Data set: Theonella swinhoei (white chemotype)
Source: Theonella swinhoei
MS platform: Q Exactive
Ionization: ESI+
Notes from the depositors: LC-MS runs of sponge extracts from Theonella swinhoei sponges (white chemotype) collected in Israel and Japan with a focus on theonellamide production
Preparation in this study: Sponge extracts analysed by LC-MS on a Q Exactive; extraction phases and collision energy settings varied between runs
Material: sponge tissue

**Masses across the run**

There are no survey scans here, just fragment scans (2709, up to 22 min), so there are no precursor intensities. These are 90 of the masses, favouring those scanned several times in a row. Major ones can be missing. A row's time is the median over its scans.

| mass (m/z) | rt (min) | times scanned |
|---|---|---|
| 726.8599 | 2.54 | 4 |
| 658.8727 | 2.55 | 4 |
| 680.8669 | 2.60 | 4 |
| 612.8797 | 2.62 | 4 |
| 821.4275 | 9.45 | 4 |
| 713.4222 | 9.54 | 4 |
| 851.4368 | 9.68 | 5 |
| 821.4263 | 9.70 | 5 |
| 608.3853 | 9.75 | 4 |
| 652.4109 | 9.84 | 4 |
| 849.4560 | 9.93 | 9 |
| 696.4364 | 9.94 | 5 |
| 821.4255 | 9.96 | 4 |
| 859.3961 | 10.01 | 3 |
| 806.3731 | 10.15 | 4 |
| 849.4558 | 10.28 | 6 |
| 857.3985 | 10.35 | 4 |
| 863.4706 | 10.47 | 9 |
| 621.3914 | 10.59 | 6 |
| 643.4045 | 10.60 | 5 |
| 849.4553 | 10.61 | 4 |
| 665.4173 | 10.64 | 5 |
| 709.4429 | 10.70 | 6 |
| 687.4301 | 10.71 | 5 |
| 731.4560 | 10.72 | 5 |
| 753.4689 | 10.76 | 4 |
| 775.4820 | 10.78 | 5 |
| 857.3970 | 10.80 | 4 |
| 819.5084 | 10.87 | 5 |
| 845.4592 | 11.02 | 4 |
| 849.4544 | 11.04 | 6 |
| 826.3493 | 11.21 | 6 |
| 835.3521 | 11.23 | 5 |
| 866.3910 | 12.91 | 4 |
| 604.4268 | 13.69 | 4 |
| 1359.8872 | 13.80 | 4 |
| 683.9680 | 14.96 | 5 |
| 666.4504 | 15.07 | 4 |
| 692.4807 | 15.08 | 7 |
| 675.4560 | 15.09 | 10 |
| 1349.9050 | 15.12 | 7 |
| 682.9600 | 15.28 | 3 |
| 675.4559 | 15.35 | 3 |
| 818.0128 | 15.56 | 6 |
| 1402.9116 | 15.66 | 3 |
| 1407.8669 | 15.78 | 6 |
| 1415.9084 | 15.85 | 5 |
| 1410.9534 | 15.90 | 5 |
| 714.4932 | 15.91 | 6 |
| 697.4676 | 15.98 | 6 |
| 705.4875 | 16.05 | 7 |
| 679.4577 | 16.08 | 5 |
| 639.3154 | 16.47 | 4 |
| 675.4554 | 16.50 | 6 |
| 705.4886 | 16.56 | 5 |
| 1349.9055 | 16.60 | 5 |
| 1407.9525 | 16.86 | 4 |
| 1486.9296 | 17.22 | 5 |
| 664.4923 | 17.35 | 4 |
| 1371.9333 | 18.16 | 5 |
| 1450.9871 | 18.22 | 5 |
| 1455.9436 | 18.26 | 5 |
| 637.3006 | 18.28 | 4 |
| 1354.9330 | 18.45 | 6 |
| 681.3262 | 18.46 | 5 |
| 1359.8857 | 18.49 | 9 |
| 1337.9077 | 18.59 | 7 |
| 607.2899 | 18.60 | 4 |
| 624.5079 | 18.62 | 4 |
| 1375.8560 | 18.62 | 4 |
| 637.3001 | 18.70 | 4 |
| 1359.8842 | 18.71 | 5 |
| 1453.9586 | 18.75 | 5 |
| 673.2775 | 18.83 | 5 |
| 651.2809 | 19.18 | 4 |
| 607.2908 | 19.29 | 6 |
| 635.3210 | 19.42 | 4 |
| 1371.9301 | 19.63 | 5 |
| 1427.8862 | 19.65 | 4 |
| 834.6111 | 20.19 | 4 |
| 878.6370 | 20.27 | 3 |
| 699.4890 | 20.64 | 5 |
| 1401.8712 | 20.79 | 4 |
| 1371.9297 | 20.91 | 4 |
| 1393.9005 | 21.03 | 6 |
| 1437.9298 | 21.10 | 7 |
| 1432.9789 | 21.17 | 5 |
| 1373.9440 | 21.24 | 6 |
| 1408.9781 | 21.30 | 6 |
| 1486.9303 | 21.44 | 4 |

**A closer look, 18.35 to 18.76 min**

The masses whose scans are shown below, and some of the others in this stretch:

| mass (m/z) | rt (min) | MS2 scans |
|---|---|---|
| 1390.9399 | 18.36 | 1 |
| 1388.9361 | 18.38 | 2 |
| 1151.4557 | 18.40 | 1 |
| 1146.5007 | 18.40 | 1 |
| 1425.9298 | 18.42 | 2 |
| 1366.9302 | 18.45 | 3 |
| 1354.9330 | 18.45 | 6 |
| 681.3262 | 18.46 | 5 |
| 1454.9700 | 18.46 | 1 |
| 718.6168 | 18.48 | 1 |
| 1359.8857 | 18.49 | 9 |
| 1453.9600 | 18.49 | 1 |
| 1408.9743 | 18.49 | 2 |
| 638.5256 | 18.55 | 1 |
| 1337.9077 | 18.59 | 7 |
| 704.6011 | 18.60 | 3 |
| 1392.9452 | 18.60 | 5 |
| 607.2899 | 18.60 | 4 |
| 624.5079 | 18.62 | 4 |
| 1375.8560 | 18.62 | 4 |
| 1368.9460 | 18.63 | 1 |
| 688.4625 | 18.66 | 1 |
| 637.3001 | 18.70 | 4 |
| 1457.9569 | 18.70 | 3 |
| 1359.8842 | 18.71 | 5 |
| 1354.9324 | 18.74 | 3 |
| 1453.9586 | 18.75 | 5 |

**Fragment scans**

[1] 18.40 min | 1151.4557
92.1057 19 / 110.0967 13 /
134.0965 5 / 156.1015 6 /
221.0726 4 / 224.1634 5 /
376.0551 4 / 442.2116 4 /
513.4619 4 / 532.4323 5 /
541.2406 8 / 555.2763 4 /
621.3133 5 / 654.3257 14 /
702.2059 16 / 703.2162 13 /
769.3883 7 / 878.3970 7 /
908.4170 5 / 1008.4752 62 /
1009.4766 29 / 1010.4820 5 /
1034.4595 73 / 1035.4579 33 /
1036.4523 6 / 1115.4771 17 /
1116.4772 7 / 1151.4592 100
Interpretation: [M+Na]+ of C55H69ClN10O14; probably Hormaomycin, CC=CC1CC2C(=O)OC(C)C(NC(=O)C(CC3CC3[N+](=O)[O-])NC(=O)c3ccc(Cl)n3O)C(=O)NC(C(C)c3ccccc3)C(=O)NC(CC3CC3[N+](=O)[O-])C(=O)NC(C(C)c3ccccc3)C(=O)NC(C(C)CC)C(=O)N2C1 or a near isomer. Estimated probability 0.75. Class: Peptidomimetics.
Chance of each structure for C55H69ClN10O14 [M+Na]+:
Hormaomycin, CC=CC1CC2C(=O)OC(C)C(NC(=O)C(CC3CC3[N+](=O)[O-])NC(=O)c3ccc(Cl)n3O)C(=O)NC(C(C)c3ccccc3)C(=O)NC(CC3CC3[N+](=O)[O-])C(=O)NC(C(C)c3ccccc3)C(=O)NC(C(C)CC)C(=O)N2C1: 43%
CC=CC1CC2C(=O)N(C(=O)C(CC3CC3[N+](=O)[O-])NC(=O)c3ccc(Cl)n3O)C(C(C)O)C(=O)NC(C(C)c3ccccc3)C(=O)NC(CC3CC3[N+](=O)[O-])C(=O)NC(C(C)c3ccccc3)C(=O)NC(C(C)CC)C(=O)N2C1: 5%
not listed: 52%
Peaks:
110.0967 = C7H12N+
134.0965 = C9H12N+
1151.4592 = C55H69ClN10NaO14+ (precursor)

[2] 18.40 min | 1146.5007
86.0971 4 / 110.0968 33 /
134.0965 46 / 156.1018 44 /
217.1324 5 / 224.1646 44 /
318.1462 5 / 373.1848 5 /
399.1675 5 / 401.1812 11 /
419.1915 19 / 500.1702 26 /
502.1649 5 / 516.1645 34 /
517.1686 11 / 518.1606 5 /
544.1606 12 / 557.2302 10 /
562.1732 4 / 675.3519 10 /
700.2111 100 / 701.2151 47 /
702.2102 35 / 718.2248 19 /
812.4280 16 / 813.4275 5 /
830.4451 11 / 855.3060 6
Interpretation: Comes out with scan 1, and the two masses fit one molecule, C55H69ClN10O14, as [M+Na]+ there and [M+NH4]+ here. Tentatively Hormaomycin, CC=CC1CC2C(=O)OC(C)C(NC(=O)C(CC3CC3[N+](=O)[O-])NC(=O)c3ccc(Cl)n3O)C(=O)NC(C(C)c3ccccc3)C(=O)NC(CC3CC3[N+](=O)[O-])C(=O)NC(C(C)c3ccccc3)C(=O)NC(C(C)CC)C(=O)N2C1 or a related isomer (C55H69ClN10O14, [M+NH4]+). Estimated probability 0.52. Class: Peptidomimetics.
Peaks:
86.0971 = C5H12N+
110.0968 = C7H12N+
134.0965 = C9H12N+
156.1018 = C8H14NO2+

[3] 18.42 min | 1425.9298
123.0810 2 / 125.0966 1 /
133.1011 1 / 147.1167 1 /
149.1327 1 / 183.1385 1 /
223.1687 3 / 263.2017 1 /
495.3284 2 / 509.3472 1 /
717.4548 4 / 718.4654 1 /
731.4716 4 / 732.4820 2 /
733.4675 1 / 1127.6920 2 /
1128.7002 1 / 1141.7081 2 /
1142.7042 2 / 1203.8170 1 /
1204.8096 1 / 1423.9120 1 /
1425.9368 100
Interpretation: Fragments with one fitting formula: 149.1327 C11H17+, 147.1167 C11H15+, 133.1011 C10H13+, 125.0966 C8H13O+, 123.0810 C8H11O+. Formula: undetermined. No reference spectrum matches.

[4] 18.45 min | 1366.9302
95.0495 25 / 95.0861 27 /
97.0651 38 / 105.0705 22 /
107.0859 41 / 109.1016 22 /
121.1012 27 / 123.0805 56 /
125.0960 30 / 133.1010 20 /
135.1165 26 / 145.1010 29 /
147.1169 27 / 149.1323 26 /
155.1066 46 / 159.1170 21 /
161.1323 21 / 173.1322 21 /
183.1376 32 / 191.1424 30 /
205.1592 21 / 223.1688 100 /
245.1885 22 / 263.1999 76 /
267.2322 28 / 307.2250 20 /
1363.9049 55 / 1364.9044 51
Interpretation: Fragments with one fitting formula: 159.1170 C12H15+, 147.1169 C11H15+, 145.1010 C11H13+, 121.1012 C9H13+, 109.1016 C8H13+, 107.0859 C8H11+, 105.0705 C8H9+, 97.0651 C6H9O+, 95.0861 C7H11+, 95.0495 C6H7O+. Formula: undetermined. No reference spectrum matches.

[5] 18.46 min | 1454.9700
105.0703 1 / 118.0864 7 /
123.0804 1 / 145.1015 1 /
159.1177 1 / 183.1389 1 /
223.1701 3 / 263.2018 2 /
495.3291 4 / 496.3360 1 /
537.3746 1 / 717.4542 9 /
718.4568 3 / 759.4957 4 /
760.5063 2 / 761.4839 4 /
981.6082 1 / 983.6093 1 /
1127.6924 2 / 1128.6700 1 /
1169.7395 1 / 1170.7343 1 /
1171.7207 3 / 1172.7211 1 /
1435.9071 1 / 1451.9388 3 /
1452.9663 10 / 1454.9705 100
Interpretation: Fragments with one fitting formula: 159.1177 C12H15+, 145.1015 C11H13+, 118.0864 C5H12NO2+, 105.0703 C8H9+. Formula: undetermined. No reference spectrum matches.

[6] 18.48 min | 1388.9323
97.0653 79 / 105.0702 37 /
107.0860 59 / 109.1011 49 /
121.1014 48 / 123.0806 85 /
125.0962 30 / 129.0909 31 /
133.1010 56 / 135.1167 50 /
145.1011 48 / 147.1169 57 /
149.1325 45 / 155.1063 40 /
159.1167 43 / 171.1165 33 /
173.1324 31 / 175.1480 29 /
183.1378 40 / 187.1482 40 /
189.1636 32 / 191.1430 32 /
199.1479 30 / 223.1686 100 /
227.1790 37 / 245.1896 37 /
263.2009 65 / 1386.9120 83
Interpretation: Fragments with one fitting formula: 149.1325 C11H17+, 147.1169 C11H15+, 145.1011 C11H13+, 135.1167 C10H15+, 121.1014 C9H13+, 109.1011 C8H13+, 107.0860 C8H11+, 105.0702 C8H9+, 97.0653 C6H9O+. Formula: undetermined. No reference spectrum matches.

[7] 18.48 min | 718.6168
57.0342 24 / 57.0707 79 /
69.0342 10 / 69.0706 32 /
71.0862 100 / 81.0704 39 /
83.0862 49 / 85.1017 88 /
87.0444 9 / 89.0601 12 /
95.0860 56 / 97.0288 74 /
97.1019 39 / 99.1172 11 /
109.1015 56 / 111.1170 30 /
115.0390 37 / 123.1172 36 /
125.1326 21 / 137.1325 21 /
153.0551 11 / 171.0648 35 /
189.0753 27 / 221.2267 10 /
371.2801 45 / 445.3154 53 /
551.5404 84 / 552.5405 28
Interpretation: Ion C41H84NO8+, likely [M+NH4]+ of C41H80O8; structure open. Estimated probability 0.97.
Peaks:
57.0342 = C3H5O+
57.0707 = C4H9+
69.0342 = C4H5O+
69.0706 = C5H9+
71.0862 = C5H11+
81.0704 = C6H9+
83.0862 = C6H11+
85.1017 = C6H13+
87.0444 = C4H7O2+
95.0860 = C7H11+
97.0288 = C5H5O2+
97.1019 = C7H13+
99.1172 = C7H15+
109.1015 = C8H13+
111.1170 = C8H15+
115.0390 = C5H7O3+
123.1172 = C9H15+
125.1326 = C9H17+
137.1325 = C10H17+
153.0551 = C8H9O3+
221.2267 = C16H29+
371.2801 = C21H39O5+
551.5404 = C36H71O3+

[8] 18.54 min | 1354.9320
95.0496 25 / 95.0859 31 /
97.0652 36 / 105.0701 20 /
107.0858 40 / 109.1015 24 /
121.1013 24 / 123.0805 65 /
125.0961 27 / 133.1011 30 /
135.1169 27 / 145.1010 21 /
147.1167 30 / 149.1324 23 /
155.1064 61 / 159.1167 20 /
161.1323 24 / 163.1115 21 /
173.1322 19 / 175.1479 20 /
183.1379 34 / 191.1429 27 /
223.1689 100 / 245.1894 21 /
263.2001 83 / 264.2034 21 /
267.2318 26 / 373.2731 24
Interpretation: Best ion formula, uncertain: C74H132NO20+. Estimated probability 0.85.
Peaks:
95.0496 = C6H7O+
95.0859 = C7H11+
97.0652 = C6H9O+
105.0701 = C8H9+
107.0858 = C8H11+
109.1015 = C8H13+
121.1013 = C9H13+
123.0805 = C8H11O+
125.0961 = C8H13O+
133.1011 = C10H13+
135.1169 = C10H15+
145.1010 = C11H13+
147.1167 = C11H15+
149.1324 = C11H17+
155.1064 = C9H15O2+
159.1167 = C12H15+
161.1323 = C12H17+
163.1115 = C11H15O+
173.1322 = C13H17+
175.1479 = C13H19+
183.1379 = C11H19O2+
191.1429 = C13H19O+
267.2318 = C17H31O2+

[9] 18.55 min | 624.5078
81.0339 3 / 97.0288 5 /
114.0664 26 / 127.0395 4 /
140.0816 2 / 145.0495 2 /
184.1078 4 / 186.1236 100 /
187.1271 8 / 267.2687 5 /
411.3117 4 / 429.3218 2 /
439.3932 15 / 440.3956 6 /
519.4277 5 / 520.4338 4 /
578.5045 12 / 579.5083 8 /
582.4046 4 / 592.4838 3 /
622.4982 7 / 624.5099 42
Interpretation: Losses from the precursor: CH2O2 to 578.5045. Fragments with one fitting formula: 114.0664 C4H8N3O+. Formula: undetermined. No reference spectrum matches.

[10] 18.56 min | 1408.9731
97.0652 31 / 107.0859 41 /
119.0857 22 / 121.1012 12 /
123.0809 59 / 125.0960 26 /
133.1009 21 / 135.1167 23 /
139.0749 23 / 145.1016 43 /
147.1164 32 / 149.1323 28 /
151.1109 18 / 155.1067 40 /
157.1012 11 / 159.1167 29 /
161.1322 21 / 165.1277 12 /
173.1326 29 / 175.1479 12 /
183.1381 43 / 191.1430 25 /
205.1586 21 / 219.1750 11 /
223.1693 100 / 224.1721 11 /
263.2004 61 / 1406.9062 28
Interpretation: Best ion formula, uncertain: C78H138NO20+. Estimated probability 0.51.
Chance of each structure for C78H134O20 [M+NH4]+:
COC1CC(C)OC(CCC(C)C(O)C(C)C2OC(=O)C=CC(C)=CCC(O)CC3CCCC(CC(OC)C(C)C(O)CC(O)C(C)C(C(C)C(O)C(C)CCC4CC(OC)CC(C)O4)OC(=O)C=CC(C)=CCC(O)CC4C=CCC(CC(OC)C(C)C(O)CC(O)C2C)O4)O3)C1: 18%
not listed: 82%
Peaks:
97.0652 = C6H9O+
107.0859 = C8H11+
119.0857 = C9H11+
121.1012 = C9H13+
123.0809 = C8H11O+
125.0960 = C8H13O+
133.1009 = C10H13+
135.1167 = C10H15+
139.0749 = C8H11O2+
145.1016 = C11H13+
149.1323 = C11H17+
155.1067 = C9H15O2+
157.1012 = C12H13+
159.1167 = C12H15+
161.1322 = C12H17+
165.1277 = C11H17O+
173.1326 = C13H17+
175.1479 = C13H19+
183.1381 = C11H19O2+
191.1430 = C13H19O+
205.1586 = C14H21O+
219.1750 = C15H23O+
223.1693 = C14H23O2+

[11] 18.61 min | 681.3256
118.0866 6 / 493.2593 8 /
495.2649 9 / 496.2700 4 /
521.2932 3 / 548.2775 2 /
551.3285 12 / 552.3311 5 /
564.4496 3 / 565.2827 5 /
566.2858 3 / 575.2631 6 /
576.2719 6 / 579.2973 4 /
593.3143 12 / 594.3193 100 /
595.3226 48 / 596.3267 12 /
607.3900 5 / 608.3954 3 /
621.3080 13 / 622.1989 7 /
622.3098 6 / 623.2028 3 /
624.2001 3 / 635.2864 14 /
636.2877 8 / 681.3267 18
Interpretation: Losses from the precursor: C2H6O to 635.2864, C2H4O2 to 621.3080. Fragments with one fitting formula: 118.0866 C5H12NO2+. Formula: undetermined. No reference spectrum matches.

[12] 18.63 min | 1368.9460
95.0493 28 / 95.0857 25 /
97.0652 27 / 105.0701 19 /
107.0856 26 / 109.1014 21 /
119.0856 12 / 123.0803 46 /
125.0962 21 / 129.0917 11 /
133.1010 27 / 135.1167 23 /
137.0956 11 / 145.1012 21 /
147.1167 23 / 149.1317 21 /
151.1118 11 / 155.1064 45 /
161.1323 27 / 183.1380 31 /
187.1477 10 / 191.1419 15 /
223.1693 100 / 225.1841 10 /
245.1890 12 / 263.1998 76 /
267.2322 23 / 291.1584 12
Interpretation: Fragments with one fitting formula: 145.1012 C11H13+, 135.1167 C10H15+, 129.0917 C7H13O2+, 119.0856 C9H11+, 109.1014 C8H13+, 107.0856 C8H11+, 105.0701 C8H9+, 97.0652 C6H9O+, 95.0857 C7H11+, 95.0493 C6H7O+. Formula: undetermined. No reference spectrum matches.

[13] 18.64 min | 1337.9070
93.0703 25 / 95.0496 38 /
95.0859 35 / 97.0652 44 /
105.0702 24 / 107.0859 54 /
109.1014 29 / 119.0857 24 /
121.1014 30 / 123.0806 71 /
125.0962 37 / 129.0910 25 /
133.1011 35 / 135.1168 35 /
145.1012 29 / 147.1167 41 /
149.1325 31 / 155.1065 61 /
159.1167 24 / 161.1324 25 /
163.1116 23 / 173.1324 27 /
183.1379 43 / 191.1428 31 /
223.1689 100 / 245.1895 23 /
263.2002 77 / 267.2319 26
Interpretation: Best ion formula, uncertain: C74H129O20+. This ion alone may not settle the call. Estimated probability 0.66.
Peaks:
93.0703 = C7H9+
95.0496 = C6H7O+
95.0859 = C7H11+
97.0652 = C6H9O+
105.0702 = C8H9+
107.0859 = C8H11+
109.1014 = C8H13+
119.0857 = C9H11+
121.1014 = C9H13+
123.0806 = C8H11O+
125.0962 = C8H13O+
129.0910 = C7H13O2+
133.1011 = C10H13+
135.1168 = C10H15+
145.1012 = C11H13+
147.1167 = C11H15+
149.1325 = C11H17+
155.1065 = C9H15O2+
159.1167 = C12H15+
161.1324 = C12H17+
163.1116 = C11H15O+
173.1324 = C13H17+
183.1379 = C11H19O2+
267.2319 = C17H31O2+

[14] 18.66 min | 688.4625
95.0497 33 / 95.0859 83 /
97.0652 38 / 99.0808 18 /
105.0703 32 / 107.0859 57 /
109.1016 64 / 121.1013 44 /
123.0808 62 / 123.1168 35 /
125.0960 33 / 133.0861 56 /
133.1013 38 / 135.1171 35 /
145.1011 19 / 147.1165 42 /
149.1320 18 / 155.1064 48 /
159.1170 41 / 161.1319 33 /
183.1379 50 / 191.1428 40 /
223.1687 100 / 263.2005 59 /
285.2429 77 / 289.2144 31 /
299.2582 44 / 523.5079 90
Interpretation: Fragments with one fitting formula: 159.1170 C12H15+, 145.1011 C11H13+, 135.1171 C10H15+, 133.1013 C10H13+, 123.1168 C9H15+, 123.0808 C8H11O+, 121.1013 C9H13+, 109.1016 C8H13+, 107.0859 C8H11+, 105.0703 C8H9+, 99.0808 C6H11O+, 97.0652 C6H9O+, 95.0859 C7H11+, 95.0497 C6H7O+. Formula: undetermined. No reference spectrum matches.

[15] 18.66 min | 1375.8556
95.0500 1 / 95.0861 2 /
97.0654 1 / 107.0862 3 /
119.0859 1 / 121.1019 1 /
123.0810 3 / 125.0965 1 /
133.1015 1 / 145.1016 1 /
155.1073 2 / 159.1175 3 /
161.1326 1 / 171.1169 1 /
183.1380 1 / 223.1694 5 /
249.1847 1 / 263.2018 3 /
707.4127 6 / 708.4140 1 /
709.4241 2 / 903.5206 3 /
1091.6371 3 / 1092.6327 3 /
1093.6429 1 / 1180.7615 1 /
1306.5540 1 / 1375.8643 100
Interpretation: Best ion formula, uncertain: C74H128KO20+. This ion alone may not settle the call. Estimated probability 0.66.
Peaks:
95.0500 = C6H7O+
95.0861 = C7H11+
97.0654 = C6H9O+
107.0862 = C8H11+
119.0859 = C9H11+
121.1019 = C9H13+
123.0810 = C8H11O+
125.0965 = C8H13O+
133.1015 = C10H13+
145.1016 = C11H13+
155.1073 = C9H15O2+
159.1175 = C12H15+
161.1326 = C12H17+
171.1169 = C13H15+
183.1380 = C11H19O2+
223.1694 = C14H23O2+
263.2018 = C17H27O2+
903.5206 = C42H79O20+
1091.6371 = C57H96KO17+
1180.7615 = C63H113KO17+•
1375.8643 = C74H128KO20+ (precursor)

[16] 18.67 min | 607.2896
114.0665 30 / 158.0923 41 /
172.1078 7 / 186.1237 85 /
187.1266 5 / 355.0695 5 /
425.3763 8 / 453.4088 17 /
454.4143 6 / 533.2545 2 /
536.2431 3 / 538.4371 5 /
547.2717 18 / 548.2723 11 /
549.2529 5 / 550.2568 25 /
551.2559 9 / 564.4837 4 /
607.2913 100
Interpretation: Losses from the precursor: C2H4O2 to 547.2717. Fragments with one fitting formula: 114.0665 C4H8N3O+. Formula: undetermined. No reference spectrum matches.

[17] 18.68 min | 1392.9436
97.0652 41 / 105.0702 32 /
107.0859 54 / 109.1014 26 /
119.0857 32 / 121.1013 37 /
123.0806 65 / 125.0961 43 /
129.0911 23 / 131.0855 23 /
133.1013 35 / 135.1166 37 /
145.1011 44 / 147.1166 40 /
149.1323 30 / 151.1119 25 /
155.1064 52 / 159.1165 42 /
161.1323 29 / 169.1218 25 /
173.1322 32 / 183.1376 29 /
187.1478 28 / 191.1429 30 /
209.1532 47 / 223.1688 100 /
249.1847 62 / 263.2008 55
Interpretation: Best ion formula, uncertain: C77H134NO20+. Estimated probability 0.78.
Peaks:
97.0652 = C6H9O+
105.0702 = C8H9+
107.0859 = C8H11+
109.1014 = C8H13+
119.0857 = C9H11+
121.1013 = C9H13+
123.0806 = C8H11O+
125.0961 = C8H13O+
129.0911 = C7H13O2+
131.0855 = C10H11+
133.1013 = C10H13+
135.1166 = C10H15+
145.1011 = C11H13+
147.1166 = C11H15+
149.1323 = C11H17+
151.1119 = C10H15O+
155.1064 = C9H15O2+
159.1165 = C12H15+
161.1323 = C12H17+
173.1322 = C13H17+
191.1429 = C13H19O+
263.2008 = C17H27O2+

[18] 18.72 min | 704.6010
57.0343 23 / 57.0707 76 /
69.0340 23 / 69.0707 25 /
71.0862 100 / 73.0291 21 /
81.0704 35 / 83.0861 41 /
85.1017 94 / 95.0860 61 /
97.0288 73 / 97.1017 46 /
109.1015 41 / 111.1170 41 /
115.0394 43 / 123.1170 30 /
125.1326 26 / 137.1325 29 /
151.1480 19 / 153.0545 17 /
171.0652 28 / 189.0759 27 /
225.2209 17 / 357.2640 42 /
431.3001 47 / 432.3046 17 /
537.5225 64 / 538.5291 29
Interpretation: Tentatively CCCCCCC(C)CCCCCCCCCOCC(COC1C(O)C(O)C(O)C1O)OC(=O)CCCCCCCCCCC(C)CC or a related isomer (C40H78O8, [M+NH4]+). Estimated probability 0.51.
Peaks:
57.0343 = C3H5O+
57.0707 = C4H9+
69.0340 = C4H5O+
69.0707 = C5H9+
71.0862 = C5H11+
73.0291 = C3H5O2+
81.0704 = C6H9+
83.0861 = C6H11+
85.1017 = C6H13+
95.0860 = C7H11+
97.0288 = C5H5O2+
97.1017 = C7H13+
109.1015 = C8H13+
111.1170 = C8H15+
115.0394 = C5H7O3+
123.1170 = C9H15+
125.1326 = C9H17+
137.1325 = C10H17+
151.1480 = C11H19+
153.0545 = C8H9O3+
171.0652 = C8H11O4+
189.0759 = C8H13O5+
357.2640 = C20H37O5+

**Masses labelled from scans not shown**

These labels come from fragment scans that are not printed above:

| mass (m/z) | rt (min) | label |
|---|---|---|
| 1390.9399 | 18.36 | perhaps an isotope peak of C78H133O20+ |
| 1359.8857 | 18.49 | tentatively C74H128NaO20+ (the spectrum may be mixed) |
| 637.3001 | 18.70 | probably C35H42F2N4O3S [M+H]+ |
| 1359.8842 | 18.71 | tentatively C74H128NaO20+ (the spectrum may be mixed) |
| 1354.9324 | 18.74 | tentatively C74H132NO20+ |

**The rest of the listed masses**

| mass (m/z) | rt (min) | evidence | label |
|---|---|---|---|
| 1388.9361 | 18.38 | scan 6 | unknown |
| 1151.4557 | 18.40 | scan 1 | likely Hormaomycin or an isomer, C55H69ClN10O14 [M+Na]+ |
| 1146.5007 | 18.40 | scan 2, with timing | probably [M+NH4]+ of the molecule that gives 1151.4557 (likely Hormaomycin or an isomer) |
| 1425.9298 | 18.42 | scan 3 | unknown |
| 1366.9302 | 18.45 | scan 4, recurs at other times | unknown (perhaps background, or a peak's tail) |
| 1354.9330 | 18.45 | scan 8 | tentatively C74H132NO20+ |
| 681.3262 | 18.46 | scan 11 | unknown |
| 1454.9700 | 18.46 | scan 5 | unknown |
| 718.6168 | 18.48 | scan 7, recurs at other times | probably C41H80O8 [M+NH4]+ (perhaps background, or a peak's tail) |
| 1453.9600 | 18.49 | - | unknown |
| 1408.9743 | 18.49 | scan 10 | tentatively C78H138NO20+ |
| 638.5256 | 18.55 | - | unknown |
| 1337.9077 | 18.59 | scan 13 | tentatively C74H129O20+ |
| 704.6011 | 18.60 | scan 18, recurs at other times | tentatively CCCCCCC(C)CCCCCCCCCOCC(COC1C(O)C(O)C(O)C1O)OC(=O)CCCCCCCCCCC(C)CC or an isomer, C40H78O8 [M+NH4]+ (perhaps background, or a peak's tail) |
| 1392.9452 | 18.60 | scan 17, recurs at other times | tentatively C77H134NO20+ (perhaps background, or a peak's tail) |
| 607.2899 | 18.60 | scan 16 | unknown |
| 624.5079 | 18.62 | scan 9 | unknown |
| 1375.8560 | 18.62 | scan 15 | tentatively C74H128KO20+ |
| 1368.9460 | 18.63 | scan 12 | unknown |
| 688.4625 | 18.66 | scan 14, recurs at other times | unknown (perhaps background, or a peak's tail) |
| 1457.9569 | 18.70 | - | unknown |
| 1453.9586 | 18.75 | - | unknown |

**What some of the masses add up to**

- At 18.40 min, 2 masses probably come from one molecule, likely Hormaomycin or an isomer (C55H69ClN10O14): 1151.4557 [M+Na]+ and 1146.5007 [M+NH4]+.